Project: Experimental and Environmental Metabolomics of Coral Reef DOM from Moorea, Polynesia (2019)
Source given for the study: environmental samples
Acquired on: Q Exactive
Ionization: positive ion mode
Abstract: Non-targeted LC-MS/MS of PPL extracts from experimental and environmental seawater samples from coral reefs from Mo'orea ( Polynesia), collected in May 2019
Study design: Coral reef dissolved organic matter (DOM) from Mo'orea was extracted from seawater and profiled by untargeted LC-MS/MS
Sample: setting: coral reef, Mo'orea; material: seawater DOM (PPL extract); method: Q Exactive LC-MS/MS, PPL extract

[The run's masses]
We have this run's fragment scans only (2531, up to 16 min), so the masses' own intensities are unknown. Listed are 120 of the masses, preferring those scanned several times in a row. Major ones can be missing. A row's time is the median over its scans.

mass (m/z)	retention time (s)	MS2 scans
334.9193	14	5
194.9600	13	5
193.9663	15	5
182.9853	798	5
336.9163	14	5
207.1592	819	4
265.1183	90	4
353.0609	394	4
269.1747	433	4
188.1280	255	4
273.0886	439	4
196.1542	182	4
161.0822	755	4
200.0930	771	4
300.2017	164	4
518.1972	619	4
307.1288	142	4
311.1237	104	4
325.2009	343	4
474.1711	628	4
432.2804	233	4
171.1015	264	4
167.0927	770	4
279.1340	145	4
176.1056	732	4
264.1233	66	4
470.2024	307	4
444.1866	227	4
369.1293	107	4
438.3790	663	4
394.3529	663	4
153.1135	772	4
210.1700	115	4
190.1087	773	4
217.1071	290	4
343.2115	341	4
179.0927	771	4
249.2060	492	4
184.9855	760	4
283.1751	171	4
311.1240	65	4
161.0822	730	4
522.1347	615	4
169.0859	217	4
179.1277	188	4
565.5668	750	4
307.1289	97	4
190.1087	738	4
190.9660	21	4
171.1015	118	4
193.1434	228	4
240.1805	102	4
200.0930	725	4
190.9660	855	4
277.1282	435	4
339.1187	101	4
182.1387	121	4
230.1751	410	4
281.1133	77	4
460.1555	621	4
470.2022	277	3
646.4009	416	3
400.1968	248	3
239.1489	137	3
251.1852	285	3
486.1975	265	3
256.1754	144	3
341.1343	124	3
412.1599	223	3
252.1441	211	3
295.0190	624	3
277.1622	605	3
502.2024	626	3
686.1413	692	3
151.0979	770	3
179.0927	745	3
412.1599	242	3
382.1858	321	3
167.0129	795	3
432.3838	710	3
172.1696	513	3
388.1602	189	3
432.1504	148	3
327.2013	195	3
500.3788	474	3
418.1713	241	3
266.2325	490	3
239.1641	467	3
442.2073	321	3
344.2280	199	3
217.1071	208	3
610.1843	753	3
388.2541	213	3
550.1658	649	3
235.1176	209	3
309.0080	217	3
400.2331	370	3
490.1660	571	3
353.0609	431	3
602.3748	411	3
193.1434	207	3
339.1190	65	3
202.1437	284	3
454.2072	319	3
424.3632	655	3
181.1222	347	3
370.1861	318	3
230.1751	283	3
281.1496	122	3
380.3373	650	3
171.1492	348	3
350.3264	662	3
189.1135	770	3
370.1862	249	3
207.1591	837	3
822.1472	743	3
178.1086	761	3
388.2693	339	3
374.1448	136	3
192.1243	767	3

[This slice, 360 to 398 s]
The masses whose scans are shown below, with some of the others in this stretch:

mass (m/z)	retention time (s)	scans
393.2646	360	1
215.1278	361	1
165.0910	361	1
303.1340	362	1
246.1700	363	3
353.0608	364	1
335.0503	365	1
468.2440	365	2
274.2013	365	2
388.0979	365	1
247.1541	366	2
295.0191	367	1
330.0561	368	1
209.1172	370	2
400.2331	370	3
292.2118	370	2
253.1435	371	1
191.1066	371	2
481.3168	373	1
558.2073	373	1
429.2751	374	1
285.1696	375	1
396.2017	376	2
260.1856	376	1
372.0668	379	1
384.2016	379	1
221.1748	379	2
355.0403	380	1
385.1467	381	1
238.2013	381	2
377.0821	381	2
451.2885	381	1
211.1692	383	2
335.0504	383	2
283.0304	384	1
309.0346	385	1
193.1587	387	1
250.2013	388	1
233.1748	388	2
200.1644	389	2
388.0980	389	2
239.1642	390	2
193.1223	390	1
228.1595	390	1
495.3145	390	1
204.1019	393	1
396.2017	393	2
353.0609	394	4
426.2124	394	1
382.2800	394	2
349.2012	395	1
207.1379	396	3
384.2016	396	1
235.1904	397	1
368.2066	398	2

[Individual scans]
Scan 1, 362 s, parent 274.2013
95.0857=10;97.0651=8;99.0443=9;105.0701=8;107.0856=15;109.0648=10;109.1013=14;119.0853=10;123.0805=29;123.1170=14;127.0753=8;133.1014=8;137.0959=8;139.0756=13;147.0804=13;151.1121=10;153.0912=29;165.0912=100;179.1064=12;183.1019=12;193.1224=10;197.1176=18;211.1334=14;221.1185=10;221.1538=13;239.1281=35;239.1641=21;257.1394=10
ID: Likely formula C14H24O4 ([M+NH4]+, ion C14H28NO4+). Estimated probability 0.87.
Fragment ions:
- 239.1641 C14H23O3+ (loss of H2O + NH3)
- 221.1538 C14H21O2+ (loss of 2 H2O + NH3)
- 211.1334 C12H19O3+
- 197.1176 C11H17O3+
- 193.1224 C12H17O2+
- 179.1064 C11H15O2+
- 147.0804 C10H11O+
- 139.0756 C8H11O2+
- 137.0959 C9H13O+
- 133.1014 C10H13+
- 127.0753 C7H11O2+
- 123.1170 C9H15+
- 123.0805 C8H11O+
- 119.0853 C9H11+
- 109.1013 C8H13+
- 109.0648 C7H9O+
- 107.0856 C8H11+
- 105.0701 C8H9+
- 99.0443 C5H7O2+
- 97.0651 C6H9O+
- 95.0857 C7H11+

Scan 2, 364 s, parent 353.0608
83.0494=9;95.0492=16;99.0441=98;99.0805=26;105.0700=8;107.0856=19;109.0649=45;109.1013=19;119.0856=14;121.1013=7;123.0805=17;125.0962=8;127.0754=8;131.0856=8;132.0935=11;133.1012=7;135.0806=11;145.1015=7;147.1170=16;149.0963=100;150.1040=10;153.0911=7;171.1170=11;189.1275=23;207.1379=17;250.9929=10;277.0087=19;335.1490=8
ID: Fragments with one fitting formula: 149.0963 C10H13O+, 147.1170 C11H15+, 145.1015 C11H13+, 135.0806 C9H11O+, 133.1012 C10H13+, 131.0856 C10H11+, 127.0754 C7H11O2+, 125.0962 C8H13O+, 123.0805 C8H11O+, 121.1013 C9H13+, 119.0856 C9H11+, 109.1013 C8H13+, 109.0649 C7H9O+, 107.0856 C8H11+, 105.0700 C8H9+, 99.0805 C6H11O+, 99.0441 C5H7O2+, 95.0492 C6H7O+, 83.0494 C5H7O+. Ranked ion formulas (unconfirmed): C14H18BrN4O2+, score 0.40; C10H19NaO10P+, score 0.32.

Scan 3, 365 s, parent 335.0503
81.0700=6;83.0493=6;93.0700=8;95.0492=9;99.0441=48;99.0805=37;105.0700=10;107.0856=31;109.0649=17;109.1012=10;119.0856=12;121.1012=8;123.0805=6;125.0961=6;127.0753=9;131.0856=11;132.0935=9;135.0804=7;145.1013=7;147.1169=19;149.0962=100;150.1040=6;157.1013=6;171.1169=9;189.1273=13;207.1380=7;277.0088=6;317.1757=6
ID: Fragments with one fitting formula: 131.0856 C10H11+, 127.0753 C7H11O2+, 125.0961 C8H13O+, 123.0805 C8H11O+, 121.1012 C9H13+, 119.0856 C9H11+, 109.1012 C8H13+, 109.0649 C7H9O+, 107.0856 C8H11+, 105.0700 C8H9+, 99.0805 C6H11O+, 99.0441 C5H7O2+, 95.0492 C6H7O+, 93.0700 C7H9+, 83.0493 C5H7O+, 81.0700 C6H9+. Ranked ion formulas (unconfirmed): C17H16ClO3S+, score 0.27.

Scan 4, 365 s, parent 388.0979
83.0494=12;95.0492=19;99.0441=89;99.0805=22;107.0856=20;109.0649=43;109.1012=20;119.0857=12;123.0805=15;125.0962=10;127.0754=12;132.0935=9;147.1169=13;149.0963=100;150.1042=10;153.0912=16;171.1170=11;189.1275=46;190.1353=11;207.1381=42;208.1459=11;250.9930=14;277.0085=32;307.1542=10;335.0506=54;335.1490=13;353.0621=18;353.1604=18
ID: Losses from the precursor: H2O + NH3 to 353.0621. Fragments with one fitting formula: 171.1170 C13H15+, 153.0912 C9H13O2+, 149.0963 C10H13O+, 147.1169 C11H15+, 127.0754 C7H11O2+, 125.0962 C8H13O+, 123.0805 C8H11O+, 119.0857 C9H11+, 109.1012 C8H13+, 109.0649 C7H9O+, 107.0856 C8H11+, 99.0805 C6H11O+, 99.0441 C5H7O2+, 95.0492 C6H7O+, 83.0494 C5H7O+.

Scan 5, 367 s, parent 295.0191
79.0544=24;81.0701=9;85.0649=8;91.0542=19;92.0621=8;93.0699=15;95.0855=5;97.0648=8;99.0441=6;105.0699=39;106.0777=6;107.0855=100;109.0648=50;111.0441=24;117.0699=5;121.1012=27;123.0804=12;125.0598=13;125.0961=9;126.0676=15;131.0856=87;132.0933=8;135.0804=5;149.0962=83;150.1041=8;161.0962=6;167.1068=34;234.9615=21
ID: Fragments with one fitting formula: 93.0699 C7H9+, 91.0542 C7H7+, 85.0649 C5H9O+, 81.0701 C6H9+, 79.0544 C6H7+.

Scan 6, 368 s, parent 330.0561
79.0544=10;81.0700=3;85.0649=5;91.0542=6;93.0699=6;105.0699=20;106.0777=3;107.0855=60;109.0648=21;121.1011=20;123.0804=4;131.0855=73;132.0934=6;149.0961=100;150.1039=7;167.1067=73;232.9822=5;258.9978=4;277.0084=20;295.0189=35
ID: Losses from the precursor: H2O + NH3 to 295.0189. Fragments with one fitting formula: 121.1011 C9H13+, 109.0648 C7H9O+, 107.0855 C8H11+, 105.0699 C8H9+, 93.0699 C7H9+, 91.0542 C7H7+, 85.0649 C5H9O+, 79.0544 C6H7+. Ranked ion formulas (unconfirmed): C14H17ClNO4S+, score 0.40.

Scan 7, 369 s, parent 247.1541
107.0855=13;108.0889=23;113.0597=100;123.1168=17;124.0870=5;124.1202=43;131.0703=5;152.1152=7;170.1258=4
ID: Likely formula C12H22O5 ([M+H]+, ion C12H23O5+). Estimated probability 0.83.
Fragment ions:
- 131.0703 C6H11O3+
- 123.1168 C9H15+
- 113.0597 C6H9O2+
- 107.0855 C8H11+

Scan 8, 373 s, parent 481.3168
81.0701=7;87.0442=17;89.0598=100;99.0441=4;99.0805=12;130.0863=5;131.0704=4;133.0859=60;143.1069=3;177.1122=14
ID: Fragments with one fitting formula: 133.0859 C6H13O3+, 99.0805 C6H11O+, 89.0598 C4H9O2+, 87.0442 C4H7O2+, 81.0701 C6H9+. Ranked ion formulas (unconfirmed): C27H45O7+, score 0.43.

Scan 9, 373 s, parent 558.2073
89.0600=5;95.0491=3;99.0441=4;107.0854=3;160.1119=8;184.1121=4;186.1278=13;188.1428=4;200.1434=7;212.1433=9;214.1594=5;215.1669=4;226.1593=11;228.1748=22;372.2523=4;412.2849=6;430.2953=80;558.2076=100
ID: Fragments with one fitting formula: 160.1119 C11H14N+, 99.0441 C5H7O2+, 89.0600 C4H9O2+.

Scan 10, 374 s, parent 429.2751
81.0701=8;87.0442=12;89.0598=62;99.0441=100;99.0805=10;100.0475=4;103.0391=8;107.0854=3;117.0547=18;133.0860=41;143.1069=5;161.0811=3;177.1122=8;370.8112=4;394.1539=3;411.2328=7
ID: Fragments with one fitting formula: 143.1069 C8H15O2+, 133.0860 C6H13O3+, 117.0547 C5H9O3+, 103.0391 C4H7O3+, 99.0805 C6H11O+, 99.0441 C5H7O2+, 89.0598 C4H9O2+, 87.0442 C4H7O2+, 81.0701 C6H9+.

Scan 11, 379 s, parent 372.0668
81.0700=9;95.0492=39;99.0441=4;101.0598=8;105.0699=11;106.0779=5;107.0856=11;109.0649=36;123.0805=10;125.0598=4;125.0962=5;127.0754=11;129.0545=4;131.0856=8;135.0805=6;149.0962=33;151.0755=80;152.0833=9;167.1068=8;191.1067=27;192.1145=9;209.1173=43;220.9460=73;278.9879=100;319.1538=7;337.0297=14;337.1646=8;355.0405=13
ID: Losses from the precursor: NH3 to 355.0405, H2O + NH3 to 337.0297. Fragments with one fitting formula: 167.1068 C10H15O2+, 151.0755 C9H11O2+, 149.0962 C10H13O+, 135.0805 C9H11O+, 131.0856 C10H11+, 127.0754 C7H11O2+, 125.0962 C8H13O+, 123.0805 C8H11O+, 109.0649 C7H9O+, 107.0856 C8H11+, 105.0699 C8H9+, 101.0598 C5H9O2+, 95.0492 C6H7O+, 81.0700 C6H9+. Ranked ion formulas (unconfirmed): C15H19NO6PS+, score 0.48; C16H19ClNO5S+, score 0.22.

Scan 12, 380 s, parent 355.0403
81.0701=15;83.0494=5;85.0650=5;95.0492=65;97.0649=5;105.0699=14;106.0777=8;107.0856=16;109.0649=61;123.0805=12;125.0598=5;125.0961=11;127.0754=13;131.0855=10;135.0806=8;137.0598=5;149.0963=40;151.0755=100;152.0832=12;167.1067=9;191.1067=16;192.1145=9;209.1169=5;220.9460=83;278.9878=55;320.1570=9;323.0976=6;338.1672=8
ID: Fragments with one fitting formula: 151.0755 C9H11O2+, 149.0963 C10H13O+, 137.0598 C8H9O2+, 135.0806 C9H11O+, 131.0855 C10H11+, 127.0754 C7H11O2+, 125.0961 C8H13O+, 123.0805 C8H11O+, 109.0649 C7H9O+, 107.0856 C8H11+, 105.0699 C8H9+, 95.0492 C6H7O+, 81.0701 C6H9+. Ranked ion formulas (unconfirmed): C13H16BrN4O3+, score 0.25; C16H16ClO5S+, score 0.11.

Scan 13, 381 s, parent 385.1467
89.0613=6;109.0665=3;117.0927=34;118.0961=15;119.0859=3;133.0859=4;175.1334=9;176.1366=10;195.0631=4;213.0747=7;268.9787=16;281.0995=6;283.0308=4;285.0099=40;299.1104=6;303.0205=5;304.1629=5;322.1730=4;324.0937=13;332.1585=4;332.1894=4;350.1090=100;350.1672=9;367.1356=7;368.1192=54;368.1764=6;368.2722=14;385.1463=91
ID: Composition C16H26NaO9+; not identified further. A better scan would help confirm this.

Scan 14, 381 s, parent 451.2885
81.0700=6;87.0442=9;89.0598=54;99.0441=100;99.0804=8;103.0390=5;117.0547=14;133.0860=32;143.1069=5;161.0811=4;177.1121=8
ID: Fragments with one fitting formula: 133.0860 C6H13O3+, 117.0547 C5H9O3+, 103.0390 C4H7O3+, 99.0804 C6H11O+, 99.0441 C5H7O2+, 89.0598 C4H9O2+, 87.0442 C4H7O2+, 81.0700 C6H9+.

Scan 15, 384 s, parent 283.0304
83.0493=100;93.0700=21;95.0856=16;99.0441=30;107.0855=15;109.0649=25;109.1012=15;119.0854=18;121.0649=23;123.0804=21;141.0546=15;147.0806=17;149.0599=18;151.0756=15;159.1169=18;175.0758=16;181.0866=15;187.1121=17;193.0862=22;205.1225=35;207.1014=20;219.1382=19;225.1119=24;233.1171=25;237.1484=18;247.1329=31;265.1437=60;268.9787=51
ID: Unassigned.

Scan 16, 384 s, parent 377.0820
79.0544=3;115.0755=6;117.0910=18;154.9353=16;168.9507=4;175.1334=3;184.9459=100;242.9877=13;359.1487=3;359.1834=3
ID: Fragments with one fitting formula: 117.0910 C6H13O2+, 115.0755 C6H11O2+.

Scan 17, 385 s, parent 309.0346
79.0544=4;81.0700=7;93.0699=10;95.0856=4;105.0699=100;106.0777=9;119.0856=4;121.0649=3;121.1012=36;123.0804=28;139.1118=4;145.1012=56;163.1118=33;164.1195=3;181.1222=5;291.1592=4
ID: Fragments with one fitting formula: 105.0699 C8H9+, 93.0699 C7H9+, 81.0700 C6H9+. Ranked ion formulas (unconfirmed): C15H14ClO3S+, score 0.13.

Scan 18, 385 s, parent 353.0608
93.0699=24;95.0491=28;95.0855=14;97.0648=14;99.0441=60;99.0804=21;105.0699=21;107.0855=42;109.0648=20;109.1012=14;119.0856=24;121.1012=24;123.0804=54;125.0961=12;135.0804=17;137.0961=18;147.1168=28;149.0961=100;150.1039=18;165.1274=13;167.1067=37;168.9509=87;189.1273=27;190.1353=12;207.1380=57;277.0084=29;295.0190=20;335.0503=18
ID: Losses from the precursor: H2O to 335.0503. Fragments with one fitting formula: 149.0961 C10H13O+, 147.1168 C11H15+, 137.0961 C9H13O+, 135.0804 C9H11O+, 125.0961 C8H13O+, 123.0804 C8H11O+, 121.1012 C9H13+, 119.0856 C9H11+, 109.1012 C8H13+, 109.0648 C7H9O+, 107.0855 C8H11+, 105.0699 C8H9+, 99.0804 C6H11O+, 99.0441 C5H7O2+, 97.0648 C6H9O+, 95.0855 C7H11+, 95.0491 C6H7O+, 93.0699 C7H9+.

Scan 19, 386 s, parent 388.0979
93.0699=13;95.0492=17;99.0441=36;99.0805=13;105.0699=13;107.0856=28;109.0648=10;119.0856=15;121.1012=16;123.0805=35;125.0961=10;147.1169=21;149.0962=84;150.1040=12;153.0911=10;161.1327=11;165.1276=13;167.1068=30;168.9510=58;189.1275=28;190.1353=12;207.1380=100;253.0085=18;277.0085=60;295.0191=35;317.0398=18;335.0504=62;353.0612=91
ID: Losses from the precursor: H2O + NH3 to 353.0612. Fragments with one fitting formula: 167.1068 C10H15O2+, 165.1276 C11H17O+, 161.1327 C12H17+, 153.0911 C9H13O2+, 149.0962 C10H13O+, 147.1169 C11H15+, 125.0961 C8H13O+, 123.0805 C8H11O+, 121.1012 C9H13+, 119.0856 C9H11+, 109.0648 C7H9O+, 107.0856 C8H11+, 105.0699 C8H9+, 99.0805 C6H11O+, 99.0441 C5H7O2+, 95.0492 C6H7O+, 93.0699 C7H9+. Ranked ion formulas (unconfirmed): C10H24NNaO11P+, score 0.17.

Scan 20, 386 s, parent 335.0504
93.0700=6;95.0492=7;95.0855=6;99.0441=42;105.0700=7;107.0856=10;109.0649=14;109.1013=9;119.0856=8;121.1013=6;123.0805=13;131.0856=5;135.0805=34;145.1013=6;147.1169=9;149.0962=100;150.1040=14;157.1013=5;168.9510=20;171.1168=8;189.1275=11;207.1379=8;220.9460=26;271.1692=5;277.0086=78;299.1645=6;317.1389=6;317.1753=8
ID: Fragments with one fitting formula: 131.0856 C10H11+, 123.0805 C8H11O+, 121.1013 C9H13+, 119.0856 C9H11+, 109.1013 C8H13+, 109.0649 C7H9O+, 107.0856 C8H11+, 105.0700 C8H9+, 99.0441 C5H7O2+, 95.0855 C7H11+, 95.0492 C6H7O+, 93.0700 C7H9+. Ranked ion formulas (unconfirmed): C17H16ClO3S+, score 0.19.

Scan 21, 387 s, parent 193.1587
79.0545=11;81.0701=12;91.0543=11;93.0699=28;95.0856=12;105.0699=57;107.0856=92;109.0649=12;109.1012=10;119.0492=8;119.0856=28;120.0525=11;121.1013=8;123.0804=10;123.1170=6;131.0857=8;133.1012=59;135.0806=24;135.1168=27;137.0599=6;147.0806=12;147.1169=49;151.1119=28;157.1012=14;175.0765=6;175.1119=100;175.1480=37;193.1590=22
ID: Composition C13H21O+; not identified further. Estimated probability 1.00.
Fragment ions:
- 193.1590 C13H21O+ (precursor)
- 175.1480 C13H19+ (loss of H2O)
- 151.1119 C10H15O+ (loss of C3H6)
- 147.1169 C11H15+ (loss of C2H6O)
- 135.1168 C10H15+ (loss of C3H6O)
- 135.0806 C9H11O+ (loss of C4H10)
- 133.1012 C10H13+ (loss of C3H8O)
- 131.0857 C10H11+
- 123.1170 C9H15+ (loss of C4H6O)
- 123.0804 C8H11O+ (loss of C5H10)
- 121.1013 C9H13+ (loss of C4H8O)
- 119.0856 C9H11+ (loss of C4H10O)
- 109.1012 C8H13+ (loss of C5H8O)
- 109.0649 C7H9O+ (loss of C6H12)
- 107.0856 C8H11+ (loss of C5H10O)
- 105.0699 C8H9+ (loss of C5H12O)
- 95.0856 C7H11+ (loss of C6H10O)
- 93.0699 C7H9+
- 91.0543 C7H7+
- 81.0701 C6H9+
- 79.0545 C6H7+

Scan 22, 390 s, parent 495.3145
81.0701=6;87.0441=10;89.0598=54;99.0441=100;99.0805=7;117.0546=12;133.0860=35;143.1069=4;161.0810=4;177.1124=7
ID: Ion formula probably C24H47O10+. This spectrum alone may not be enough to confirm it. Estimated probability 0.59.
Fragment ions:
- 177.1124 C8H17O4+
- 161.0810 C7H13O4+
- 133.0860 C6H13O3+
- 117.0546 C5H9O3+
- 99.0805 C6H11O+
- 99.0441 C5H7O2+
- 89.0598 C4H9O2+
- 87.0441 C4H7O2+
- 81.0701 C6H9+

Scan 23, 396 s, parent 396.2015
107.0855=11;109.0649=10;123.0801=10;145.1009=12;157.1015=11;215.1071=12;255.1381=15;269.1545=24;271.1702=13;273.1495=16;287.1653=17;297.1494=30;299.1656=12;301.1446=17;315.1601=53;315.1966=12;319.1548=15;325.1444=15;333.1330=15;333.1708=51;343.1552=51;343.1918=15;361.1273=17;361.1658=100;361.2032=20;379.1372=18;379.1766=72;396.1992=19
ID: Likely formula C20H26O7 ([M+NH4]+, ion C20H30NO7+).

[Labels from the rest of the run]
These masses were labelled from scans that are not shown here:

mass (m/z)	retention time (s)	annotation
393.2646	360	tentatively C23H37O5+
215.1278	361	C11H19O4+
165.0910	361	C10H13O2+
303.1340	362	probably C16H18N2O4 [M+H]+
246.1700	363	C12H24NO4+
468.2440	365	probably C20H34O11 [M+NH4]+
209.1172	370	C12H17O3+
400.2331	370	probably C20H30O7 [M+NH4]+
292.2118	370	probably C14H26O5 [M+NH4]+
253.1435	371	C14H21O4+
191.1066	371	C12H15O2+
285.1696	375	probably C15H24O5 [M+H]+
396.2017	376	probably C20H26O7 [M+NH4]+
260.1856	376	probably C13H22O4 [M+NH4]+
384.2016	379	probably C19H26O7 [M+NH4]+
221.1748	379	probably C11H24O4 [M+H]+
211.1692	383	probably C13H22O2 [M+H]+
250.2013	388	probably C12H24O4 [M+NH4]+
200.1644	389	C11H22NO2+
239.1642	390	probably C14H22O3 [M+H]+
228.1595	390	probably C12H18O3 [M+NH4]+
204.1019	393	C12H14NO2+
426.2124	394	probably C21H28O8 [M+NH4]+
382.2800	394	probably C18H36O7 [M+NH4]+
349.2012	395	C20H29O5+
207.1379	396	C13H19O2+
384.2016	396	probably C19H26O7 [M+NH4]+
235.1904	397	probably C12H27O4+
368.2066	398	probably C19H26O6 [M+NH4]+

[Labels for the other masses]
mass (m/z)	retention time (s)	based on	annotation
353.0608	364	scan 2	unknown
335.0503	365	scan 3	unknown
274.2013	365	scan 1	probably C14H24O4 [M+NH4]+
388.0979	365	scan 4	unknown
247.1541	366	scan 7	probably C12H22O5 [M+H]+
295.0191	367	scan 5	unknown
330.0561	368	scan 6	unknown
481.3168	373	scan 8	unknown
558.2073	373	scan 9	unknown
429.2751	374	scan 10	unknown
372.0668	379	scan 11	unknown
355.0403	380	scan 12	unknown
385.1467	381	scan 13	probably C16H26NaO9+
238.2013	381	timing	probably [M+NH4]+ of the molecule that gives 221.1748 (C11H24O4)
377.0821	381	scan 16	unknown
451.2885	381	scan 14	unknown
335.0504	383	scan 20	unknown
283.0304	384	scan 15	unknown
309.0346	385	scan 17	unknown
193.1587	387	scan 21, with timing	probably [M+H-H2O]+ of the molecule that gives 211.1692 (C13H22O2)
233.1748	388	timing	probably [M+H]+ of the molecule that gives 250.2013 (C12H24O4)
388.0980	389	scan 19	unknown
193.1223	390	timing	probably [M+H-H2O]+ of the molecule that gives 228.1595 (C12H18O3)
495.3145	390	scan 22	tentatively C24H47O10+
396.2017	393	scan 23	probably C20H26O7 [M+NH4]+
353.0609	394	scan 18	unknown

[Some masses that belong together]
- At 379 s, 2 masses probably come from one molecule, C11H24O4: 221.1748 [M+H]+ and 238.2013 [M+NH4]+.
- At 383 s, 2 masses probably come from one molecule, C13H22O2: 211.1692 [M+H]+ and 193.1587 [M+H-H2O]+.
- At 388 s, 2 masses probably come from one molecule, C12H24O4: 250.2013 [M+NH4]+ and 233.1748 [M+H]+.
- At 390 s, 2 masses probably come from one molecule, C12H18O3: 228.1595 [M+NH4]+ and 193.1223 [M+H-H2O]+.